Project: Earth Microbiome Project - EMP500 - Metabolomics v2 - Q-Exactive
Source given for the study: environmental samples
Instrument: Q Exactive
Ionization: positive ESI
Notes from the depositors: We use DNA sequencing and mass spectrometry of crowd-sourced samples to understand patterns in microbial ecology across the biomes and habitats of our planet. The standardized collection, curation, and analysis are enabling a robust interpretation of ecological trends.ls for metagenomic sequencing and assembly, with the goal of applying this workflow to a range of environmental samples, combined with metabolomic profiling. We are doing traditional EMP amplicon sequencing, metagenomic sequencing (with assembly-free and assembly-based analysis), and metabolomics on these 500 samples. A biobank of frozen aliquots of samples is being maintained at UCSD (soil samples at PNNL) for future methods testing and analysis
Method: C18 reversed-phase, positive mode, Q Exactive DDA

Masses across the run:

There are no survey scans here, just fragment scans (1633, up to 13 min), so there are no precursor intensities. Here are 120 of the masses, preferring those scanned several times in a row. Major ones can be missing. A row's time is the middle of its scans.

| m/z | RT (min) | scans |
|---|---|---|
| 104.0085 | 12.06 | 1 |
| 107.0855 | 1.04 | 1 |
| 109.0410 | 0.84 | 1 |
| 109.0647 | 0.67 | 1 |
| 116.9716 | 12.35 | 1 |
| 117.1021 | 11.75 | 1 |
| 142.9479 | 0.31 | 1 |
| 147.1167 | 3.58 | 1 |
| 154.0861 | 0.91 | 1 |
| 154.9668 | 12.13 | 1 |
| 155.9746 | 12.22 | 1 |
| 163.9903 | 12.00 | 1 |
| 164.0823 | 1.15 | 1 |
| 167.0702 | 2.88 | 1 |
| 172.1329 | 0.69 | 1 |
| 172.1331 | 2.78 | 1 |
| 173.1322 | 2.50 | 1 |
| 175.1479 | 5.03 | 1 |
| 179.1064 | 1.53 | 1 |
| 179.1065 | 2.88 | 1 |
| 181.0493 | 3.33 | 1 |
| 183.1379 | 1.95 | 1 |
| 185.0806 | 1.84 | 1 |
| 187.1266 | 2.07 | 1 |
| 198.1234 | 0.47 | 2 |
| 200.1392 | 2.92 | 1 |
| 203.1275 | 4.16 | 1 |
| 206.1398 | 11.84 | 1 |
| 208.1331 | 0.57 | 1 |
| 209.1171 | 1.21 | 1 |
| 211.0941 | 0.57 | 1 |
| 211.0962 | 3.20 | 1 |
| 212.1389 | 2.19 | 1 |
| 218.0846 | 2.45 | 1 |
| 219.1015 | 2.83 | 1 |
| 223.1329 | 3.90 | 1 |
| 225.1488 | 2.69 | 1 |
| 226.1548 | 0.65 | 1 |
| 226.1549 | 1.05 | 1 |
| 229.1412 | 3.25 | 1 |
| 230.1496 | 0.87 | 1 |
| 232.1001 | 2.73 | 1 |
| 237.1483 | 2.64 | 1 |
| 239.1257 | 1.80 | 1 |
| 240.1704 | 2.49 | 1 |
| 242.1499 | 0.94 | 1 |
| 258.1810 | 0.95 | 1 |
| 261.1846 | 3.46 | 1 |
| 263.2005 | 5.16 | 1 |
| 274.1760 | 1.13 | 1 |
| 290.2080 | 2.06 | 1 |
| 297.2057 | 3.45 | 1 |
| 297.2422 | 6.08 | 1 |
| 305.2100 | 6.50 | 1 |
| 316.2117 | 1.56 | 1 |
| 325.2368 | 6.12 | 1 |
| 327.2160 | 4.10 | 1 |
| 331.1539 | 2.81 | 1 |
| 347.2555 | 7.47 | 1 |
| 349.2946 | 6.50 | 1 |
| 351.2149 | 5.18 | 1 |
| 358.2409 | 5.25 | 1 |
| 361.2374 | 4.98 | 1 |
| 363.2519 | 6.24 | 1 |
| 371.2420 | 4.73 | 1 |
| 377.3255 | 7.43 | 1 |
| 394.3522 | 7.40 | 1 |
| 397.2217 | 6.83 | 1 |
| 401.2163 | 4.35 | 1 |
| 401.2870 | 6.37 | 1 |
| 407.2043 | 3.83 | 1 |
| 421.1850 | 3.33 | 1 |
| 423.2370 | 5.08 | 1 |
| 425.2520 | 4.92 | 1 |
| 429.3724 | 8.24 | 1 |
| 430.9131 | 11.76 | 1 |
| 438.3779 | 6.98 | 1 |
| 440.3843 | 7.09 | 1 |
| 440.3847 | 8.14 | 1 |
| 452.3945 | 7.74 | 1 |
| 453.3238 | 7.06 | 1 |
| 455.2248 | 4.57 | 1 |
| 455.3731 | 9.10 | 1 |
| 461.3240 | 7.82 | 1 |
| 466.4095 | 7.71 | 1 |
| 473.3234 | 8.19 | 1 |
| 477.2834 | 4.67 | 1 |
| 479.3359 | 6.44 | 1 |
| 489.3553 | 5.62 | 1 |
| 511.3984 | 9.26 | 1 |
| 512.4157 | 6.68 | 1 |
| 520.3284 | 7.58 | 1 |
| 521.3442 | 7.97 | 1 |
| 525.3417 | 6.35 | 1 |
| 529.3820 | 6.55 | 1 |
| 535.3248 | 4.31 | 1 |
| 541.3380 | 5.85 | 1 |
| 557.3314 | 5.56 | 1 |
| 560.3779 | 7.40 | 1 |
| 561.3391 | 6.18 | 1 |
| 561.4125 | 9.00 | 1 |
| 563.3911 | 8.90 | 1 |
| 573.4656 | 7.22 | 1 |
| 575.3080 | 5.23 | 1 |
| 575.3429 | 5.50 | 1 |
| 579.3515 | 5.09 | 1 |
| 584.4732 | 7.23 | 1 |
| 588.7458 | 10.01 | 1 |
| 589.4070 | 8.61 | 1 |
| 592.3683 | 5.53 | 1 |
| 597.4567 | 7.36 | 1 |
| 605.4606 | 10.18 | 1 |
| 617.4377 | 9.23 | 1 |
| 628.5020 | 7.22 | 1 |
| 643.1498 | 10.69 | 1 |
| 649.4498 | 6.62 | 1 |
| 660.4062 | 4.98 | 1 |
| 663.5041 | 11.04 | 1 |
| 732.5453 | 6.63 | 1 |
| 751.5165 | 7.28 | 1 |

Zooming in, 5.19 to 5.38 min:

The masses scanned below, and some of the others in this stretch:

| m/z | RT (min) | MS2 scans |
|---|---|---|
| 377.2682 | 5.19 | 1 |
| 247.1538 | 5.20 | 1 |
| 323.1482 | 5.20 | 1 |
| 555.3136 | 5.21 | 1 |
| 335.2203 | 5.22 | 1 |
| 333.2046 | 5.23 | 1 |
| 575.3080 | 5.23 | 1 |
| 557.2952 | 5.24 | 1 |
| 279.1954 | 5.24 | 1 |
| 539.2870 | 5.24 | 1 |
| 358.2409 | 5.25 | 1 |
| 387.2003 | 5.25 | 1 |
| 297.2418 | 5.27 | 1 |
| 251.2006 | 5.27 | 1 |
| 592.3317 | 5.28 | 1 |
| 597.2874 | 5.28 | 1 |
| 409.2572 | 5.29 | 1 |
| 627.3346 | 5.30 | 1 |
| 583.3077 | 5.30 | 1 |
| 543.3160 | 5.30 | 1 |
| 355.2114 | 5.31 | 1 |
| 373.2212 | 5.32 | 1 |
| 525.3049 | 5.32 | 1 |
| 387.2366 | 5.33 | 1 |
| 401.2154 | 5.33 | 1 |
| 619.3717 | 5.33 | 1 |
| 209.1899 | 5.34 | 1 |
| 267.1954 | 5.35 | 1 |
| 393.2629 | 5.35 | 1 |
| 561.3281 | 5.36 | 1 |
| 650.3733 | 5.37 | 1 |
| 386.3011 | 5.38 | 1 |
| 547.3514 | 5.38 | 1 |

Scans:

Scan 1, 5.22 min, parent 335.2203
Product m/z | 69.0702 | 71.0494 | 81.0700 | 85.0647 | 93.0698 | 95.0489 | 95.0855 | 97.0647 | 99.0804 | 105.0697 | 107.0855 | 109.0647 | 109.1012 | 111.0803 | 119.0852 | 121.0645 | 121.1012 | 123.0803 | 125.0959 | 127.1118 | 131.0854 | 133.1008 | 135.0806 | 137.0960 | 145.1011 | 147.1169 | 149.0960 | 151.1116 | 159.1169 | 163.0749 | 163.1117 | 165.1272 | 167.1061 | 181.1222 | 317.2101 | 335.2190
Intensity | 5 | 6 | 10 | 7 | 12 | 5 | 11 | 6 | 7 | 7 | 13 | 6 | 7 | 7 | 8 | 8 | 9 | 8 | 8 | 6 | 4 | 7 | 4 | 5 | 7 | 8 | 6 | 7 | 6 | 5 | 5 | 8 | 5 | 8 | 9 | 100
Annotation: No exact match. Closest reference: FA 18:2;O3 ([M+H-2H2O]+ 293.2111), shifted by +42.0106 (+C2H2O). Ion formula C20H31O4+. The link is tentative.
Peak assignments:
69.0702 C5H9+
81.0700 C6H9+
93.0698 C7H9+
95.0489 C6H7O+
95.0855 C7H11+
97.0647 C6H9O+
105.0697 C8H9+
107.0855 C8H11+
109.0647 C7H9O+
109.1012 C8H13+
111.0803 C7H11O+
119.0852 C9H11+
121.0645 C8H9O+
121.1012 C9H13+
123.0803 C8H11O+
131.0854 C10H11+
133.1008 C10H13+
135.0806 C9H11O+
137.0960 C9H13O+
145.1011 C11H13+
147.1169 C11H15+
149.0960 C10H13O+
151.1116 C10H15O+
159.1169 C12H15+
163.0749 C10H11O2+
163.1117 C11H15O+
165.1272 C11H17O+
167.1061 C10H15O2+
317.2101 C20H29O3+
335.2190 precursor

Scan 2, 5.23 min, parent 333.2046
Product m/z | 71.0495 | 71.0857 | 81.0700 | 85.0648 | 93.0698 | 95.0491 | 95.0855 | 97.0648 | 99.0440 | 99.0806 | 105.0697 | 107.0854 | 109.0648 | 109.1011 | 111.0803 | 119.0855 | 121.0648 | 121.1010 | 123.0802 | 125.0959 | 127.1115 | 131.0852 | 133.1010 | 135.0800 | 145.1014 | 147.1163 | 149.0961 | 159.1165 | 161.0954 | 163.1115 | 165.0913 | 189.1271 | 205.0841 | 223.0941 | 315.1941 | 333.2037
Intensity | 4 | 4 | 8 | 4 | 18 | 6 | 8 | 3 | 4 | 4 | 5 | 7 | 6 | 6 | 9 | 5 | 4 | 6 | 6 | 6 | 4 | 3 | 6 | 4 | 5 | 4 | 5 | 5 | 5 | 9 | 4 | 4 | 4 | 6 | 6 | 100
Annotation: Tentative composition C18H30NaO4+. Confidence 0.77.
Peak assignments:
71.0495 C4H7O+
71.0857 C5H11+
81.0700 C6H9+
85.0648 C5H9O+
93.0698 C7H9+
95.0491 C6H7O+
95.0855 C7H11+
97.0648 C6H9O+
99.0440 C5H7O2+
99.0806 C6H11O+
105.0697 C8H9+
107.0854 C8H11+
109.0648 C7H9O+
109.1011 C8H13+
111.0803 C7H11O+
119.0855 C9H11+
121.0648 C8H9O+
121.1010 C9H13+
123.0802 C8H11O+
127.1115 C8H15O+
131.0852 C10H11+
133.1010 C10H13+
135.0800 C9H11O+
145.1014 C11H13+
147.1163 C11H15+
149.0961 C10H13O+
159.1165 C12H15+
161.0954 C11H13O+
163.1115 C11H15O+
165.0913 C10H13O2+
189.1271 C13H17O+
205.0841 C10H14NaO3+
223.0941 C10H16NaO4+
333.2037 precursor

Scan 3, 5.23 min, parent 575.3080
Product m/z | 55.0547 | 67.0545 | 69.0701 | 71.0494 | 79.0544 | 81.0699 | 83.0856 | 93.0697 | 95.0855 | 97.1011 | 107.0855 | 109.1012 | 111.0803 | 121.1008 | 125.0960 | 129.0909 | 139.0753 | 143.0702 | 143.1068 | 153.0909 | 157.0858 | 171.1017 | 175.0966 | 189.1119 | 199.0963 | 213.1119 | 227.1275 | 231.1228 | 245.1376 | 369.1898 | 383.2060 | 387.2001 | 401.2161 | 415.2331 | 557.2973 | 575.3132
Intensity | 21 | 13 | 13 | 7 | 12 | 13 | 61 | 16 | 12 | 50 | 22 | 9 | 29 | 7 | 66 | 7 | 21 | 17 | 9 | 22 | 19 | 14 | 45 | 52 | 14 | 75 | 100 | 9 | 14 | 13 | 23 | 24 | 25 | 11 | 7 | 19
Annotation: Tentative composition C28H47O12+.
Peak assignments:
55.0547 C4H7+
67.0545 C5H7+
69.0701 C5H9+
71.0494 C4H7O+
79.0544 C6H7+
81.0699 C6H9+
83.0856 C6H11+
93.0697 C7H9+
95.0855 C7H11+
97.1011 C7H13+
107.0855 C8H11+
109.1012 C8H13+
111.0803 C7H11O+
121.1008 C9H13+
129.0909 C7H13O2+
139.0753 C8H11O2+
143.0702 C7H11O3+
143.1068 C8H15O2+
153.0909 C9H13O2+
157.0858 C8H13O3+
171.1017 C9H15O3+
175.0966 C8H15O4+
189.1119 C9H17O4+
199.0963 C10H15O4+
213.1119 C11H17O4+
227.1275 C12H19O4+
231.1228 C11H19O5+
245.1376 C12H21O5+
369.1898 C19H29O7+
383.2060 C20H31O7+
387.2001 C19H31O8+
401.2161 C20H33O8+
415.2331 C21H35O8+

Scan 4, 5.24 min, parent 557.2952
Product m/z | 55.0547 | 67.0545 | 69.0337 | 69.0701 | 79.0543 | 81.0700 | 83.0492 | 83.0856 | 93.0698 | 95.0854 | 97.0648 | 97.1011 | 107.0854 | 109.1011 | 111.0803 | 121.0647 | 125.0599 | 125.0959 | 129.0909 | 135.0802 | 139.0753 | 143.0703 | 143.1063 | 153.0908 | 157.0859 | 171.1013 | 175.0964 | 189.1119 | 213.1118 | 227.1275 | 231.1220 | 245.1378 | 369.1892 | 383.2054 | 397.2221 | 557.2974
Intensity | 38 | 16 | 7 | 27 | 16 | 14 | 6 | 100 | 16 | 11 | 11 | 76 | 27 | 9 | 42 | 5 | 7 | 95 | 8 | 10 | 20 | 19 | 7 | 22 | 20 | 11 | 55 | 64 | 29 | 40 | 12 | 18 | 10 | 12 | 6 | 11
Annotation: Composition C28H45O11+; not identified further. Confidence 0.95.
Peak assignments:
55.0547 C4H7+
67.0545 C5H7+
69.0337 C4H5O+
69.0701 C5H9+
79.0543 C6H7+
81.0700 C6H9+
83.0492 C5H7O+
83.0856 C6H11+
93.0698 C7H9+
95.0854 C7H11+
97.0648 C6H9O+
97.1011 C7H13+
107.0854 C8H11+
109.1011 C8H13+
111.0803 C7H11O+
121.0647 C8H9O+
125.0599 C7H9O2+
129.0909 C7H13O2+
135.0802 C9H11O+
139.0753 C8H11O2+
143.0703 C7H11O3+
143.1063 C8H15O2+
153.0908 C9H13O2+
157.0859 C8H13O3+
171.1013 C9H15O3+
175.0964 C8H15O4+
189.1119 C9H17O4+
213.1118 C11H17O4+
227.1275 C12H19O4+
231.1220 C11H19O5+
245.1378 C12H21O5+
383.2054 C20H31O7+
397.2221 C21H33O7+
557.2974 precursor

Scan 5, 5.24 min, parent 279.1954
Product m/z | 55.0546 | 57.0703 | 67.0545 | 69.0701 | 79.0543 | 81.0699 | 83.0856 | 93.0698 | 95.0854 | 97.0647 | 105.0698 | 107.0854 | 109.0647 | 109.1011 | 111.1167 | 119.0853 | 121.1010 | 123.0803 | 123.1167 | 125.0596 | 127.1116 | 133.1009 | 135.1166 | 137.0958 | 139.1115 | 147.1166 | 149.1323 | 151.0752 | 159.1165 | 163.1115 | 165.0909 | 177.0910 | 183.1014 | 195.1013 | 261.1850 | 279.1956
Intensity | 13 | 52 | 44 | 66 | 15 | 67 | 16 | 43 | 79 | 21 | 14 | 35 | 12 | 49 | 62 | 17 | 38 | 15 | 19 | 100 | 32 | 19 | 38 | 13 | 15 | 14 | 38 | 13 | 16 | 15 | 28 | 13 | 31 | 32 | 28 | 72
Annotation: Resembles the [M+H]+ spectrum of FA 18:4 (m/z 277.2162); the precursor differs by +O -CH2. That gives C17H26O3 ([M+H]+). Treat the relationship as a lead only.
Peak assignments:
55.0546 C4H7+
57.0703 C4H9+
67.0545 C5H7+
69.0701 C5H9+
79.0543 C6H7+
81.0699 C6H9+
83.0856 C6H11+
93.0698 C7H9+
95.0854 C7H11+
97.0647 C6H9O+
105.0698 C8H9+
107.0854 C8H11+
109.0647 C7H9O+
109.1011 C8H13+
119.0853 C9H11+
121.1010 C9H13+
123.0803 C8H11O+
123.1167 C9H15+
125.0596 C7H9O2+
133.1009 C10H13+
135.1166 C10H15+
137.0958 C9H13O+
147.1166 C11H15+
149.1323 C11H17+
159.1165 C12H15+
163.1115 C11H15O+
165.0909 C10H13O2+
261.1850 C17H25O2+
279.1956 precursor

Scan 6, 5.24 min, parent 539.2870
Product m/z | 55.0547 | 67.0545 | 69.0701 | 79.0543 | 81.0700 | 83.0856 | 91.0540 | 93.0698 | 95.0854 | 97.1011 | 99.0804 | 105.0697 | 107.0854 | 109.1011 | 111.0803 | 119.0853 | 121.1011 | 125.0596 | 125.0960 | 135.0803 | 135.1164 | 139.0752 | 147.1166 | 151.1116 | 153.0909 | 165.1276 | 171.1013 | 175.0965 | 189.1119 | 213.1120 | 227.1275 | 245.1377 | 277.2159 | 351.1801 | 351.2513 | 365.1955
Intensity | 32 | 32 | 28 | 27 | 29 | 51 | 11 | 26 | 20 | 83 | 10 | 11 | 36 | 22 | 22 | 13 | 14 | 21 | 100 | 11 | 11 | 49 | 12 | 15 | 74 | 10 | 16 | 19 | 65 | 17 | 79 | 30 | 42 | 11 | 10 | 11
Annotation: Composition C28H43O10+; not identified further. Confidence 0.93.
Peak assignments:
55.0547 C4H7+
67.0545 C5H7+
69.0701 C5H9+
79.0543 C6H7+
81.0700 C6H9+
83.0856 C6H11+
91.0540 C7H7+
93.0698 C7H9+
95.0854 C7H11+
97.1011 C7H13+
99.0804 C6H11O+
105.0697 C8H9+
107.0854 C8H11+
109.1011 C8H13+
111.0803 C7H11O+
119.0853 C9H11+
121.1011 C9H13+
125.0596 C7H9O2+
135.0803 C9H11O+
135.1164 C10H15+
139.0752 C8H11O2+
147.1166 C11H15+
151.1116 C10H15O+
153.0909 C9H13O2+
165.1276 C11H17O+
171.1013 C9H15O3+
175.0965 C8H15O4+
189.1119 C9H17O4+
213.1120 C11H17O4+
227.1275 C12H19O4+
245.1377 C12H21O5+
277.2159 C18H29O2+
351.1801 C19H27O6+
365.1955 C20H29O6+

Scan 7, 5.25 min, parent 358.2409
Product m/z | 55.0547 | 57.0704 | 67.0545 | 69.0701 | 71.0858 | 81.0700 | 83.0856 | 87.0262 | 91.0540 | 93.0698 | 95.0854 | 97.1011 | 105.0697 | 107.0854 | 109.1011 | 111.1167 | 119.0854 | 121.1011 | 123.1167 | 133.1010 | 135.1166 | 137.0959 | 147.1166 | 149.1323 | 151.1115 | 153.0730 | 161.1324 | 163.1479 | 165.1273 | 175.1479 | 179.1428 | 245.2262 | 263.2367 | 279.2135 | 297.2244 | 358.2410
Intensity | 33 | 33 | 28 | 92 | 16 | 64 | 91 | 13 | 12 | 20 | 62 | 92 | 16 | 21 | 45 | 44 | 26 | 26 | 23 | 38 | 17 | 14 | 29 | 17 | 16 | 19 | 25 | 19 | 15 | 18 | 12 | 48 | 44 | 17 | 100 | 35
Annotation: Ranked ion formulas (unconfirmed): C19H36NO3S+ 0.83. Top candidate: [M+H]+ of C19H35NO3S. Assuming C19H36NO3S+: assigned product ions: 297.2244 C18H33OS+, 279.2135 C18H31S+, 263.2367 C18H31O+, 245.2262 C18H29+, 179.1428 C12H19O+, 175.1479 C13H19+, 165.1273 C11H17O+, 163.1479 C12H19+, 161.1324 C12H17+, 153.0730 C9H13S+, 151.1115 C10H15O+, 149.1323 C11H17+, 147.1166 C11H15+, 137.0959 C9H13O+, 135.1166 C10H15+, 133.1010 C10H13+, 123.1167 C9H15+, 121.1011 C9H13+, 119.0854 C9H11+, 111.1167 C8H15+, 109.1011 C8H13+, 107.0854 C8H11+, 105.0697 C8H9+, 97.1011 C7H13+, 95.0854 C7H11+, 93.0698 C7H9+, 91.0540 C7H7+, 87.0262 C4H7S+, 83.0856 C6H11+, 81.0700 C6H9+, 71.0858 C5H11+, 69.0701 C5H9+, 67.0545 C5H7+, 57.0704 C4H9+, 55.0547 C4H7+.

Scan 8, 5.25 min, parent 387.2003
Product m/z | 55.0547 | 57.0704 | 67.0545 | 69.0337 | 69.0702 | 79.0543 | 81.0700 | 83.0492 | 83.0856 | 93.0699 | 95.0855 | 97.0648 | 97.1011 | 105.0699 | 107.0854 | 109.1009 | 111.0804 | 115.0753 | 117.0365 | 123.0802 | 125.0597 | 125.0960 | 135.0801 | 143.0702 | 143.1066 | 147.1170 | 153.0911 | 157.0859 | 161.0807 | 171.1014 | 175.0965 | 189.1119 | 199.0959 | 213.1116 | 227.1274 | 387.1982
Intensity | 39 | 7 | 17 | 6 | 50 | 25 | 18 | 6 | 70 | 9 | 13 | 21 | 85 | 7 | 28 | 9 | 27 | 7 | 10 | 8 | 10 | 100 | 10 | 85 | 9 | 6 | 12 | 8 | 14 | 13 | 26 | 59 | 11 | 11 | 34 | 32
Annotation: C19H31O8+; most likely C19H30O8 as [M+H]+. No structure assigned. Confidence 0.79.
Peak assignments:
55.0547 C4H7+
57.0704 C4H9+
67.0545 C5H7+
69.0337 C4H5O+
69.0702 C5H9+
79.0543 C6H7+
81.0700 C6H9+
83.0492 C5H7O+
83.0856 C6H11+
93.0699 C7H9+
95.0855 C7H11+
97.0648 C6H9O+
97.1011 C7H13+
105.0699 C8H9+
107.0854 C8H11+
109.1009 C8H13+
111.0804 C7H11O+
115.0753 C6H11O2+
123.0802 C8H11O+
125.0597 C7H9O2+
135.0801 C9H11O+
143.0702 C7H11O3+
143.1066 C8H15O2+
147.1170 C11H15+
153.0911 C9H13O2+
157.0859 C8H13O3+
161.0807 C7H13O4+
171.1014 C9H15O3+
175.0965 C8H15O4+
189.1119 C9H17O4+
199.0959 C10H15O4+
213.1116 C11H17O4+
227.1274 C12H19O4+
387.1982 precursor

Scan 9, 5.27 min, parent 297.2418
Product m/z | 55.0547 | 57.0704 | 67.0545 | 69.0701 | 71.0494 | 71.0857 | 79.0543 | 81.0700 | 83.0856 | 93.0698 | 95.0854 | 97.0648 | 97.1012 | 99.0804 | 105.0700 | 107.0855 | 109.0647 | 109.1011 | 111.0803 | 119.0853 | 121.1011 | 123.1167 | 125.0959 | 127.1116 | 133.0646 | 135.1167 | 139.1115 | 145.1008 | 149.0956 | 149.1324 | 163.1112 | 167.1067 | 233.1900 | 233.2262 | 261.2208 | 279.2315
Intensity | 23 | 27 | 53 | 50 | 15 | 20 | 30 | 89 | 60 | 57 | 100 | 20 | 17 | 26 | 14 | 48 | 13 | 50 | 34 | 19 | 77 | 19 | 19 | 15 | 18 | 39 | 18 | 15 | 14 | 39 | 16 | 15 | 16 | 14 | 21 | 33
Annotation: A weak lead: FA 18:1;O2, C18H34O4, [M+H-H2O]+. Confidence 0.53.
Peak assignments:
55.0547 C4H7+
57.0704 C4H9+
67.0545 C5H7+
69.0701 C5H9+
71.0494 C4H7O+
71.0857 C5H11+
79.0543 C6H7+
81.0700 C6H9+
83.0856 C6H11+
93.0698 C7H9+
95.0854 C7H11+
97.0648 C6H9O+
97.1012 C7H13+
99.0804 C6H11O+
105.0700 C8H9+
107.0855 C8H11+
109.0647 C7H9O+
109.1011 C8H13+
111.0803 C7H11O+
119.0853 C9H11+
121.1011 C9H13+
123.1167 C9H15+
127.1116 C8H15O+
133.0646 C9H9O+
135.1167 C10H15+
139.1115 C9H15O+
145.1008 C11H13+
149.0956 C10H13O+
149.1324 C11H17+
163.1112 C11H15O+
167.1067 C10H15O2+
233.1900 C16H25O+
233.2262 C17H29+
261.2208 C18H29O+
279.2315 C18H31O2+

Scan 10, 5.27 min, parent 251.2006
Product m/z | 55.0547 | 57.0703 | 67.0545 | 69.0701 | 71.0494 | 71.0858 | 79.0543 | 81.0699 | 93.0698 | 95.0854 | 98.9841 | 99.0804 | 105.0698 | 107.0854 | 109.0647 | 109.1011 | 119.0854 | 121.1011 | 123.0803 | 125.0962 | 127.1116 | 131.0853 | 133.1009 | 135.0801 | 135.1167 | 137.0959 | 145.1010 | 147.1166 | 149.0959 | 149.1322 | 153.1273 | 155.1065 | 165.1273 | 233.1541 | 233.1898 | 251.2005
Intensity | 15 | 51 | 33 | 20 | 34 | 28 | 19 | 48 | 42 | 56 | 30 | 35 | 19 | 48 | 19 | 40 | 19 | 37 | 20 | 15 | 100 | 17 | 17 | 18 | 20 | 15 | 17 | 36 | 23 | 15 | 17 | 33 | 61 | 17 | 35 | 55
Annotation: Composition C16H27O2+; not identified further. Confidence 1.00.
Peak assignments:
55.0547 C4H7+
57.0703 C4H9+
67.0545 C5H7+
69.0701 C5H9+
71.0494 C4H7O+
71.0858 C5H11+
79.0543 C6H7+
81.0699 C6H9+
93.0698 C7H9+
95.0854 C7H11+
99.0804 C6H11O+
105.0698 C8H9+
107.0854 C8H11+
109.0647 C7H9O+
109.1011 C8H13+
119.0854 C9H11+
121.1011 C9H13+
123.0803 C8H11O+
127.1116 C8H15O+
131.0853 C10H11+
133.1009 C10H13+
135.0801 C9H11O+
135.1167 C10H15+
137.0959 C9H13O+
147.1166 C11H15+
149.0959 C10H13O+
149.1322 C11H17+
153.1273 C10H17O+
155.1065 C9H15O2+
165.1273 C11H17O+
233.1898 C16H25O+
251.2005 precursor

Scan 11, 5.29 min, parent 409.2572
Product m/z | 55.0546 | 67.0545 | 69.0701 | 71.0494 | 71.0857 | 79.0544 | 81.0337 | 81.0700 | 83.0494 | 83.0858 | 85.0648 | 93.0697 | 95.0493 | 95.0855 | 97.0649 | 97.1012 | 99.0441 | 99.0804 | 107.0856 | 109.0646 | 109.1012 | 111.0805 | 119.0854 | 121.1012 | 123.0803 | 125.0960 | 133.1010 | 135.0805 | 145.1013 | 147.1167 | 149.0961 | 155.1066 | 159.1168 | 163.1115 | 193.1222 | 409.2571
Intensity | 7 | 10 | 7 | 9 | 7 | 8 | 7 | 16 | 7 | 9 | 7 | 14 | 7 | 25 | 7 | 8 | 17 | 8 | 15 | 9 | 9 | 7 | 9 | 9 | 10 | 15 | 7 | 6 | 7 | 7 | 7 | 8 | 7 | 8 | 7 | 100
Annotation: Ranked ion formulas (unconfirmed): C23H37O6+ 0.51. Assuming C23H37O6+: assigned product ions: 193.1222 C12H17O2+, 163.1115 C11H15O+, 159.1168 C12H15+, 155.1066 C9H15O2+, 149.0961 C10H13O+, 147.1167 C11H15+, 145.1013 C11H13+, 135.0805 C9H11O+, 133.1010 C10H13+, 123.0803 C8H11O+, 121.1012 C9H13+, 119.0854 C9H11+, 111.0805 C7H11O+, 109.1012 C8H13+, 109.0646 C7H9O+, 107.0856 C8H11+, 99.0804 C6H11O+, 99.0441 C5H7O2+, 97.1012 C7H13+, 97.0649 C6H9O+, 95.0855 C7H11+, 95.0493 C6H7O+, 93.0697 C7H9+, 85.0648 C5H9O+, 83.0858 C6H11+, 83.0494 C5H7O+, 81.0700 C6H9+, 81.0337 C5H5O+, 79.0544 C6H7+, 71.0857 C5H11+, 71.0494 C4H7O+, 69.0701 C5H9+, 67.0545 C5H7+, 55.0546 C4H7+.

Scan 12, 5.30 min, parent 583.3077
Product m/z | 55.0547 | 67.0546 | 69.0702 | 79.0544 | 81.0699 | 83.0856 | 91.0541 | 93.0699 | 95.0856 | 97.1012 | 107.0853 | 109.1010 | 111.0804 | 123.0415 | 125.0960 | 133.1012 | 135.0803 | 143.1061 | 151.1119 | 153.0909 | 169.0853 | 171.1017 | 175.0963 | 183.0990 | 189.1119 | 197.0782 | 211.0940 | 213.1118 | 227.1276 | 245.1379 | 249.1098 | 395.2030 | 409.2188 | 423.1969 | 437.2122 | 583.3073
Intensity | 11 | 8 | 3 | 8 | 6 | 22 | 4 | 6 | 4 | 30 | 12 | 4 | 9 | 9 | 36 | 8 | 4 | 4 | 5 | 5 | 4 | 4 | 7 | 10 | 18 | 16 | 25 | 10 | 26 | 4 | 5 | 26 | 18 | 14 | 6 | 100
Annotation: Tentative composition C28H48NaO11+. Confidence 0.57.
Peak assignments:
55.0547 C4H7+
67.0546 C5H7+
69.0702 C5H9+
79.0544 C6H7+
81.0699 C6H9+
83.0856 C6H11+
91.0541 C7H7+
93.0699 C7H9+
95.0856 C7H11+
97.1012 C7H13+
107.0853 C8H11+
109.1010 C8H13+
111.0804 C7H11O+
123.0415 C5H8NaO2+
133.1012 C10H13+
135.0803 C9H11O+
143.1061 C8H15O2+
151.1119 C10H15O+
153.0909 C9H13O2+
169.0853 C9H13O3+
171.1017 C9H15O3+
175.0963 C8H15O4+
183.0990 C8H16NaO3+
189.1119 C9H17O4+
197.0782 C8H14NaO4+
211.0940 C9H16NaO4+
213.1118 C11H17O4+
227.1276 C12H19O4+
245.1379 C12H21O5+
249.1098 C12H18NaO4+
395.2030 C19H32NaO7+
409.2188 C20H34NaO7+
583.3073 precursor

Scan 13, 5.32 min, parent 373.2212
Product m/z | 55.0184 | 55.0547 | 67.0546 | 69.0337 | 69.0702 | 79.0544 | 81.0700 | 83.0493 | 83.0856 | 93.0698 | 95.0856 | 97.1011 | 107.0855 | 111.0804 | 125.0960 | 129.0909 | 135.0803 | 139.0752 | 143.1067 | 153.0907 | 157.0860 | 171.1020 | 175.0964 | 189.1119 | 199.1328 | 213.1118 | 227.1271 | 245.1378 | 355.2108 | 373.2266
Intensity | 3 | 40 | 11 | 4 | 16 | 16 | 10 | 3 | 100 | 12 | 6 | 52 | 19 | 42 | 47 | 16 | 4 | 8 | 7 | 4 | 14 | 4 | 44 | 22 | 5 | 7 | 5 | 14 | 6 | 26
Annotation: Tentative composition C19H33O7+. Confidence 0.88.
Peak assignments:
55.0547 C4H7+
67.0546 C5H7+
69.0337 C4H5O+
69.0702 C5H9+
79.0544 C6H7+
81.0700 C6H9+
83.0856 C6H11+
93.0698 C7H9+
95.0856 C7H11+
97.1011 C7H13+
107.0855 C8H11+
111.0804 C7H11O+
129.0909 C7H13O2+
139.0752 C8H11O2+
143.1067 C8H15O2+
157.0860 C8H13O3+
175.0964 C8H15O4+
189.1119 C9H17O4+
199.1328 C11H19O3+
213.1118 C11H17O4+
227.1271 C12H19O4+
245.1378 C12H21O5+
355.2108 C19H31O6+

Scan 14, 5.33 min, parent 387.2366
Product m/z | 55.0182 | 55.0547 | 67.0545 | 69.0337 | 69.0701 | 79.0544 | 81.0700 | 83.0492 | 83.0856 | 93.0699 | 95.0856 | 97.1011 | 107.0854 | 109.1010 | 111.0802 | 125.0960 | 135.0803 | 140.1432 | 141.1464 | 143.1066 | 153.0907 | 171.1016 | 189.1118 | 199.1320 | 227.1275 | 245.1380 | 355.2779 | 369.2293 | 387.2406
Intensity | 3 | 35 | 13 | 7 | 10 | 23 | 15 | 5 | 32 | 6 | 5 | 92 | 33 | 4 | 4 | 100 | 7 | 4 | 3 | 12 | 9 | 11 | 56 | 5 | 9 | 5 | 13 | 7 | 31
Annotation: Composition C20H35O7+; not identified further. Confidence 1.00.
Peak assignments:
55.0547 C4H7+
67.0545 C5H7+
69.0337 C4H5O+
69.0701 C5H9+
79.0544 C6H7+
81.0700 C6H9+
83.0492 C5H7O+
83.0856 C6H11+
93.0699 C7H9+
95.0856 C7H11+
97.1011 C7H13+
107.0854 C8H11+
109.1010 C8H13+
111.0802 C7H11O+
135.0803 C9H11O+
143.1066 C8H15O2+
153.0907 C9H13O2+
171.1016 C9H15O3+
189.1118 C9H17O4+
199.1320 C11H19O3+
227.1275 C12H19O4+
245.1380 C12H21O5+
387.2406 precursor

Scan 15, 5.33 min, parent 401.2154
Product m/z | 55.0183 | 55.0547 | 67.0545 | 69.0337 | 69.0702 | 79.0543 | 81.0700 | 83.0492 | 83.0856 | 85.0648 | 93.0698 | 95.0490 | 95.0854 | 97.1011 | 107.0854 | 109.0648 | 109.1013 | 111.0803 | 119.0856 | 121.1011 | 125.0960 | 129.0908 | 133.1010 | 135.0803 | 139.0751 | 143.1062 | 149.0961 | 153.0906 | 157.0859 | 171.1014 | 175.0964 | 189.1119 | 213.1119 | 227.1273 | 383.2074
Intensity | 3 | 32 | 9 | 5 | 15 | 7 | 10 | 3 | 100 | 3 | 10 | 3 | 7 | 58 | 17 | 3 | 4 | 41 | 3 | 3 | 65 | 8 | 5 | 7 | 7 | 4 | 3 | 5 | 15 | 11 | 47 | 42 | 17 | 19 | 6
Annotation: Tentative composition C20H33O8+. Confidence 0.70.
Peak assignments:
55.0547 C4H7+
67.0545 C5H7+
69.0337 C4H5O+
69.0702 C5H9+
79.0543 C6H7+
81.0700 C6H9+
83.0856 C6H11+
93.0698 C7H9+
95.0854 C7H11+
97.1011 C7H13+
107.0854 C8H11+
109.1013 C8H13+
111.0803 C7H11O+
129.0908 C7H13O2+
133.1010 C10H13+
135.0803 C9H11O+
139.0751 C8H11O2+
153.0906 C9H13O2+
157.0859 C8H13O3+
171.1014 C9H15O3+
175.0964 C8H15O4+
189.1119 C9H17O4+
213.1119 C11H17O4+
227.1273 C12H19O4+

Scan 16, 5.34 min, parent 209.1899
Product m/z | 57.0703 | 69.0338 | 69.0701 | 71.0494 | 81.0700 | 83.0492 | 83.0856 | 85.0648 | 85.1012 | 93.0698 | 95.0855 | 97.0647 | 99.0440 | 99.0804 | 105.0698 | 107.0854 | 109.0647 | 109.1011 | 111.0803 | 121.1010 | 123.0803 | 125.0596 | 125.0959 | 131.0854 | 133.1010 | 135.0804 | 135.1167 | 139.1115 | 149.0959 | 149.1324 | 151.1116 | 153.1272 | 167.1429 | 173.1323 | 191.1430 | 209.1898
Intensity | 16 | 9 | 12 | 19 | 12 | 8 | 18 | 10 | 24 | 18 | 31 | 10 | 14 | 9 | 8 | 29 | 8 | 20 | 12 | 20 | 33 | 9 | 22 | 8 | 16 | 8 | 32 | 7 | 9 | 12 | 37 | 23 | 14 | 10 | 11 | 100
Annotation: Composition C14H25O+; not identified further. Confidence 1.00.
Peak assignments:
57.0703 C4H9+
69.0338 C4H5O+
69.0701 C5H9+
71.0494 C4H7O+
81.0700 C6H9+
83.0492 C5H7O+
83.0856 C6H11+
85.0648 C5H9O+
85.1012 C6H13+
93.0698 C7H9+
95.0855 C7H11+
97.0647 C6H9O+
99.0804 C6H11O+
105.0698 C8H9+
107.0854 C8H11+
109.0647 C7H9O+
109.1011 C8H13+
111.0803 C7H11O+
121.1010 C9H13+
123.0803 C8H11O+
135.1167 C10H15+
139.1115 C9H15O+
149.1324 C11H17+
151.1116 C10H15O+
153.1272 C10H17O+
167.1429 C11H19O+
209.1898 precursor

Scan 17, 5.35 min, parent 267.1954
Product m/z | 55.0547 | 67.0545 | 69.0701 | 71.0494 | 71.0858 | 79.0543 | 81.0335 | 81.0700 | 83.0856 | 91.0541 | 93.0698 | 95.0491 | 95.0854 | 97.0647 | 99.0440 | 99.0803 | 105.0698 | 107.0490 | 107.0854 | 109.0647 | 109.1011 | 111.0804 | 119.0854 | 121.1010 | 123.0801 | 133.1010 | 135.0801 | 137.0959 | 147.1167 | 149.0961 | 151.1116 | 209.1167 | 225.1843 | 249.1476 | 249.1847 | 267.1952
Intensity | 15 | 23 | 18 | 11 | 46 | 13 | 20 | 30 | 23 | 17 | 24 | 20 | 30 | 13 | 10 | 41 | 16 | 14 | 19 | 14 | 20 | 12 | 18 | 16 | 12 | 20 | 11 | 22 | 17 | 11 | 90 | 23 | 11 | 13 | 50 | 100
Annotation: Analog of FA 18:3;O; mass difference -28.0313, -C2H4. Formula C16H26O3, [M+H]+. Suggests C2H4 fewer (chain two carbons shorter). Treat the relationship as a lead only.
Peak assignments:
55.0547 C4H7+
67.0545 C5H7+
69.0701 C5H9+
71.0494 C4H7O+
71.0858 C5H11+
79.0543 C6H7+
81.0335 C5H5O+
81.0700 C6H9+
83.0856 C6H11+
91.0541 C7H7+
93.0698 C7H9+
95.0491 C6H7O+
95.0854 C7H11+
97.0647 C6H9O+
99.0803 C6H11O+
105.0698 C8H9+
107.0490 C7H7O+
107.0854 C8H11+
109.0647 C7H9O+
109.1011 C8H13+
111.0804 C7H11O+
119.0854 C9H11+
121.1010 C9H13+
123.0801 C8H11O+
133.1010 C10H13+
135.0801 C9H11O+
137.0959 C9H13O+
147.1167 C11H15+
151.1116 C10H15O+
249.1847 C16H25O2+
267.1952 precursor

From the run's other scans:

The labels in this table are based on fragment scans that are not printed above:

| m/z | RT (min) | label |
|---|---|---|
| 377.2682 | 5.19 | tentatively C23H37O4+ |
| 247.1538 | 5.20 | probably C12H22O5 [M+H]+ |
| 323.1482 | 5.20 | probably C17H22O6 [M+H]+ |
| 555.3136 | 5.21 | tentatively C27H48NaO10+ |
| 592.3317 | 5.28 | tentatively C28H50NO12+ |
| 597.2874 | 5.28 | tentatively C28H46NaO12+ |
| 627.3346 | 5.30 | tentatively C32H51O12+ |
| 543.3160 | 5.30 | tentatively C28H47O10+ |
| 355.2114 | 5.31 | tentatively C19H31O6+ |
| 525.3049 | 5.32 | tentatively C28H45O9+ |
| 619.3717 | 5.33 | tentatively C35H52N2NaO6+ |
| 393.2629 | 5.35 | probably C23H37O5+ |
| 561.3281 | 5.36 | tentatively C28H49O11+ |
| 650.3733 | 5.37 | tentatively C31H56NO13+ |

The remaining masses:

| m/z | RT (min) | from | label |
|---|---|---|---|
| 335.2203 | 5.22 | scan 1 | C20H31O4+ |
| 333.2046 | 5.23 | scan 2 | tentatively C18H30NaO4+ |
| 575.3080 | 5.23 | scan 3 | tentatively C28H47O12+ |
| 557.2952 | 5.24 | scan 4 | C28H45O11+ |
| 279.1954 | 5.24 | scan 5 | probably C17H26O3 [M+H]+ |
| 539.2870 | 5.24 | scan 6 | C28H43O10+ |
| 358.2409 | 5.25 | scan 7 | unlabelled |
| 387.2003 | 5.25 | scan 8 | probably C19H30O8 [M+H]+ |
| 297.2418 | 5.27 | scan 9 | tentatively FA 18:1;O2, C18H34O4 [M+H-H2O]+ |
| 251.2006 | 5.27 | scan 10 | C16H27O2+ |
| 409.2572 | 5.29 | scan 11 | unlabelled |
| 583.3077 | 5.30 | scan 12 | tentatively C28H48NaO11+ |
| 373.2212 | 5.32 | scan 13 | tentatively C19H33O7+ |
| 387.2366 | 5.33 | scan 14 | C20H35O7+ |
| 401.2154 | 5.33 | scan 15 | tentatively C20H33O8+ |
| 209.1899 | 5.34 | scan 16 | C14H25O+ |
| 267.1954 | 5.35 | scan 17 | probably C16H26O3 [M+H]+ |
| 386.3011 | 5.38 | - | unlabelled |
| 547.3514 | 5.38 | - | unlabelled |